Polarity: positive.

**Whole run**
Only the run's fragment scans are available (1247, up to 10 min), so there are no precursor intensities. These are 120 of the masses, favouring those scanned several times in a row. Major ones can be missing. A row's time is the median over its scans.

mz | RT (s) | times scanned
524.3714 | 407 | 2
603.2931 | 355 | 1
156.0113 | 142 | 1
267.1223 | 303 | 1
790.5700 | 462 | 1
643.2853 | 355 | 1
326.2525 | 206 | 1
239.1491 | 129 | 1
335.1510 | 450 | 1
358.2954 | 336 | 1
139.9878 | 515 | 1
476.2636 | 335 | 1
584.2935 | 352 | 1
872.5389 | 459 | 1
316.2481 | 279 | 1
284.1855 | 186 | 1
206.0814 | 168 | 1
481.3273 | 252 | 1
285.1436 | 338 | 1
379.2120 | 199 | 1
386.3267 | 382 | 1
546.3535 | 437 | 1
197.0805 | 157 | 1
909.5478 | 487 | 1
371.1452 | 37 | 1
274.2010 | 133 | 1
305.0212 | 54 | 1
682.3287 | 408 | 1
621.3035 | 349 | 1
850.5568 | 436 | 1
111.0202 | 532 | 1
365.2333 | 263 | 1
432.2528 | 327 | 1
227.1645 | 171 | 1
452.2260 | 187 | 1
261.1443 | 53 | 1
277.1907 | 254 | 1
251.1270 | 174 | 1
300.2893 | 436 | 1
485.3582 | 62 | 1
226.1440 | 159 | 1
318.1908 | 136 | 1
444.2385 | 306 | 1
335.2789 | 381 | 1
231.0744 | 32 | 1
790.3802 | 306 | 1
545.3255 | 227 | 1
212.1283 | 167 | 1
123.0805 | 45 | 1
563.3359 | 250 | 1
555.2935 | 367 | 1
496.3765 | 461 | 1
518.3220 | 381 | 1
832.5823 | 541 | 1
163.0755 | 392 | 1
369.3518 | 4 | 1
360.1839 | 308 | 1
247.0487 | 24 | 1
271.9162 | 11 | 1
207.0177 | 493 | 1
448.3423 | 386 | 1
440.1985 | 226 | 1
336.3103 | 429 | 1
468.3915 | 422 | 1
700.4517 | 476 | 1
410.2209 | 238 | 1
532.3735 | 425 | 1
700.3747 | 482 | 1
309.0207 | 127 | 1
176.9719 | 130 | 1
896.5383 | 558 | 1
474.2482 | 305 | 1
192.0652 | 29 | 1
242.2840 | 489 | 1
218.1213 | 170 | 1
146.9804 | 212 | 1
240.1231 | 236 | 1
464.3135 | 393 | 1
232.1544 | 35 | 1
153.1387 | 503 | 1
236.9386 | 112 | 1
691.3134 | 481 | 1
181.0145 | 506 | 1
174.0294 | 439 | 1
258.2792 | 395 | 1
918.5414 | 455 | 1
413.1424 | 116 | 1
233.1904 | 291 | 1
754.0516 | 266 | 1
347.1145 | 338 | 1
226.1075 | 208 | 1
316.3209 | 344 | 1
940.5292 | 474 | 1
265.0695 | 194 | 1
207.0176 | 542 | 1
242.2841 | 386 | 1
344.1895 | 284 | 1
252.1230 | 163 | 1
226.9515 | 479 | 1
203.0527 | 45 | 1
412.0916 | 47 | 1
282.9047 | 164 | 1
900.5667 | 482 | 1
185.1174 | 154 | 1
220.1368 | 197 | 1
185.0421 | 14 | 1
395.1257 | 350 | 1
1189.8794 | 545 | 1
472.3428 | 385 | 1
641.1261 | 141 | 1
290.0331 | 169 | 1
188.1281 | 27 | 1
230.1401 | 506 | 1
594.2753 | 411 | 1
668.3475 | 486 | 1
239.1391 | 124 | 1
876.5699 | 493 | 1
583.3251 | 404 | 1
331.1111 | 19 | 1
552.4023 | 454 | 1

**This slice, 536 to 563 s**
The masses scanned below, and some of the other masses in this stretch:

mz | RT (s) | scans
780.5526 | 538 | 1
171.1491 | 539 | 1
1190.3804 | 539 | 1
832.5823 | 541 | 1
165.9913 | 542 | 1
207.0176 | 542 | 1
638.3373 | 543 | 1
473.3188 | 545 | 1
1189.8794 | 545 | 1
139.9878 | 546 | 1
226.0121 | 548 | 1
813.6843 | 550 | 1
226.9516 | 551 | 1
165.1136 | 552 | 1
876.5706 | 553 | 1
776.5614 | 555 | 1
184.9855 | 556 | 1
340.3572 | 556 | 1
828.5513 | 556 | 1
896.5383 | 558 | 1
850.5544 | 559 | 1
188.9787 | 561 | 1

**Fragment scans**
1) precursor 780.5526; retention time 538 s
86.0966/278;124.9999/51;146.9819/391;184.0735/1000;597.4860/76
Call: A weak lead: PC 36:5, C44H78NO8P, [M+H]+. Estimated probability 0.68.
Annotated peaks: 86.0966 C5H12N+; 124.9999 C2H6O4P+; 184.0735 C5H15NO4P+

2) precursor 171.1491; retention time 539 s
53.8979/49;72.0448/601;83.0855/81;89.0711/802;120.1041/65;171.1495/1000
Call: Tentatively 3-Cyclohexyl-1,1-dimethylurea, CN(C)C(=O)NC1CCCCC1 (C9H18N2O, [M+H]+). Estimated probability 0.66.
Possible structures for C9H18N2O [M+H]+ (probability): 3-Cyclohexyl-1,1-dimethylurea, CN(C)C(=O)NC1CCCCC1, p=0.66; not listed, p=0.34
Annotated peaks: 72.0448 C3H6NO+ (loss of C6H13N); 83.0855 C6H11+ (loss of C3H8N2O); 89.0711 C3H9N2O+ (loss of C6H10); 171.1495 precursor

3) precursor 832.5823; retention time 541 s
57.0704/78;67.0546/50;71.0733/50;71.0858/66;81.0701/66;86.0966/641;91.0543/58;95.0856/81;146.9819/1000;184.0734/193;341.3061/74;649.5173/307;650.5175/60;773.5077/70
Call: Likely formula C46H84NO8P ([M+Na]+, ion C46H84NNaO8P+). Estimated probability 0.85. Likely class: Glycerophospholipids.
Annotated peaks: 57.0704 C4H9+; 67.0546 C5H7+; 71.0858 C5H11+; 81.0701 C6H9+; 86.0966 C5H12N+; 91.0543 C7H7+; 95.0856 C7H11+; 146.9819 C2H5NaO4P+; 341.3061 C21H41O3+; 773.5077 C43H75NaO8P+ (loss of C3H9N)

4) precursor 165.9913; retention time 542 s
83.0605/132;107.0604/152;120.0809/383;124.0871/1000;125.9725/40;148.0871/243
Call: Not annotated.

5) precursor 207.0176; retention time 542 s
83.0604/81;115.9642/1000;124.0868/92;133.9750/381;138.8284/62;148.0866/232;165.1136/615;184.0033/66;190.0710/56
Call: Small ions: 83.0604 C4H7N2+.

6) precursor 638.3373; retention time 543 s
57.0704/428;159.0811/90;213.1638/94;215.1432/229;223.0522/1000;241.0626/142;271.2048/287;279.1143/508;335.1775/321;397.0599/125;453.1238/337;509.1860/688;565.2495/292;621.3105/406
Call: Tentatively CC(C)(C)c1ccc(OP2OCC3(CO2)COP(=O)(Oc2ccc(C(C)(C)C)cc2C(C)(C)C)OC3)c(C(C)(C)C)c1 (C33H50O7P2, [M+NH4]+). Estimated probability 0.55.
Possible structures for C33H50O7P2 [M+NH4]+ (probability): CC(C)(C)c1ccc(OP2OCC3(CO2)COP(=O)(Oc2ccc(C(C)(C)C)cc2C(C)(C)C)OC3)c(C(C)(C)C)c1, p=0.55; not listed, p=0.45
Annotated peaks: 57.0704 C4H9+; 159.0811 C11H11O+; 213.1638 C16H21+; 215.1432 C15H19O+; 223.0522 C11H12O3P+; 241.0626 C11H14O4P+; 271.2048 C19H27O+; 279.1143 C15H20O3P+; 335.1775 C19H28O3P+; 397.0599 C17H19O7P2+; 453.1238 C21H27O7P2+ (loss of C12H27N); 509.1860 C25H35O7P2+ (loss of C8H19N); 565.2495 C29H43O7P2+ (loss of C4H11N); 621.3105 C33H51O7P2+ (loss of NH3)

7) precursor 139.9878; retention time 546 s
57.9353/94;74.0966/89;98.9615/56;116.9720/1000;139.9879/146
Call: Likely nickel adduct ion: NiC4H6N2+. Estimated probability 0.60.

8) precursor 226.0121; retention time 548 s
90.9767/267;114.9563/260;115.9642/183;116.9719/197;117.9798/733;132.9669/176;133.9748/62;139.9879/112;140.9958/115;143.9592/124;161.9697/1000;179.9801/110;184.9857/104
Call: Reads as inorganic or metal-containing ion. Estimated probability 0.80.

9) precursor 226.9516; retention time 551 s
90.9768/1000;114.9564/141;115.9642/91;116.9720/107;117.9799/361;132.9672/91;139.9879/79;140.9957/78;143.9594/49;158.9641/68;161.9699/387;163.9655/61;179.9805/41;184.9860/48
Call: Reads as salt cluster ion. Estimated probability 0.80.

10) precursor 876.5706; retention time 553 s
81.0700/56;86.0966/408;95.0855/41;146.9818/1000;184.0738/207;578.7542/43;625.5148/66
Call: Small ions: 86.0966 C5H12N+, 81.0700 C6H9+.

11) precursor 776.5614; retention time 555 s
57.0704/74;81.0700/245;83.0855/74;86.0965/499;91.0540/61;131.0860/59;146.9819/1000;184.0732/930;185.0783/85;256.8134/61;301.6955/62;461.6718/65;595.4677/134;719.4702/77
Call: Ion formula C45H79NO7P+; adduct and structure open. Estimated probability 0.95. Likely class: Glycerophospholipids. A better scan would help confirm this.
Annotated peaks: 57.0704 C4H9+; 81.0700 C6H9+; 83.0855 C6H11+; 86.0965 C5H12N+; 91.0540 C7H7+; 131.0860 C10H11+; 184.0732 C5H15NO4P+

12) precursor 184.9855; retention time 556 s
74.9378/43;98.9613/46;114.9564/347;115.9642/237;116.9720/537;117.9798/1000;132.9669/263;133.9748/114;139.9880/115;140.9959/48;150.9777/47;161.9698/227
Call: Reads as inorganic or metal-containing ion. Estimated probability 0.80.

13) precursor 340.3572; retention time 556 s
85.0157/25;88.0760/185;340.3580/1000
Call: Ion formula C22H46NO+; adduct and structure open. A better scan would help confirm this. Estimated probability 0.95.
Possible structures for C22H45NO [M+H]+ (probability): Docosanamide, CCCCCCCCCCCCCCCCCCCCCC(N)=O, p=0.20; 4-octadecylmorpholine, CCCCCCCCCCCCCCCCCCN1CCOCC1, p=0.09; 4-(16-methylheptadecyl)morpholine, CC(C)CCCCCCCCCCCCCCCN1CCOCC1, p=0.06; not listed, p=0.65
Annotated peaks: 88.0760 C4H10NO+; 340.3580 precursor

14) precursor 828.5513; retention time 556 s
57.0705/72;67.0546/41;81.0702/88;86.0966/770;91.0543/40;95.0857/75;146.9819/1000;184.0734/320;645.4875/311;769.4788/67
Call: Likely formula C46H80NO8P ([M+Na]+, ion C46H80NNaO8P+). Estimated probability 0.84. Likely class: Glycerophospholipids.
Annotated peaks: 57.0705 C4H9+; 67.0546 C5H7+; 81.0702 C6H9+; 86.0966 C5H12N+; 91.0543 C7H7+; 95.0857 C7H11+; 146.9819 C2H5NaO4P+; 769.4788 C43H71NaO8P+ (loss of C3H9N)

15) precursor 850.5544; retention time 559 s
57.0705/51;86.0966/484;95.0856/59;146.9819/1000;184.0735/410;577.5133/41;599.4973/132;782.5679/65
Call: Small ions: 95.0856 C7H11+, 86.0966 C5H12N+, 57.0705 C4H9+.

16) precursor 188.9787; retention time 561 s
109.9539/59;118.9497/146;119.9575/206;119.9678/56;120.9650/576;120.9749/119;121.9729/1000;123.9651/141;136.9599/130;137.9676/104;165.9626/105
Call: Reads as inorganic or metal-containing ion. Estimated probability 0.80.

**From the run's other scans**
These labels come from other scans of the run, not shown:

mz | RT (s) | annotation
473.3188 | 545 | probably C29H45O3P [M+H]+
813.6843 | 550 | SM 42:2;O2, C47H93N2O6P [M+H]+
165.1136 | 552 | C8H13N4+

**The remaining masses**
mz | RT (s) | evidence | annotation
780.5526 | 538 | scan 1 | tentatively PC 36:5, C44H78NO8P [M+H]+
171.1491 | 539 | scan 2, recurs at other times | tentatively 3-Cyclohexyl-1,1-dimethylurea, C9H18N2O [M+H]+ (perhaps background, or a peak's tail)
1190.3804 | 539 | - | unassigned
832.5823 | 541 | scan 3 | probably C46H84NO8P [M+Na]+
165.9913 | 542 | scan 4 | unassigned
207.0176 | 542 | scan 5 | unassigned
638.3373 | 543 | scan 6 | tentatively CC(C)(C)c1ccc(OP2OCC3(CO2)COP(=O)(Oc2ccc(C(C)(C)C)cc2C(C)(C)C)OC3)c(C(C)(C)C)c1, C33H50O7P2 [M+NH4]+, usually a lab contaminant
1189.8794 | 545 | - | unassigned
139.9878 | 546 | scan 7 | probably a nickel adduct ion
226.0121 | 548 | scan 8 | probably an inorganic or metal-containing ion
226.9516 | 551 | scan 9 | probably a salt cluster ion
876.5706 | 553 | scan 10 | unassigned
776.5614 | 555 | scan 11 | probably C45H79NO7P+
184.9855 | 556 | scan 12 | probably an inorganic or metal-containing ion
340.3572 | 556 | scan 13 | probably C22H46NO+
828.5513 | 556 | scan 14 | probably C46H80NO8P [M+Na]+
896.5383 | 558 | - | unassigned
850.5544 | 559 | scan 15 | unassigned
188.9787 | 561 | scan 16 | probably an inorganic or metal-containing ion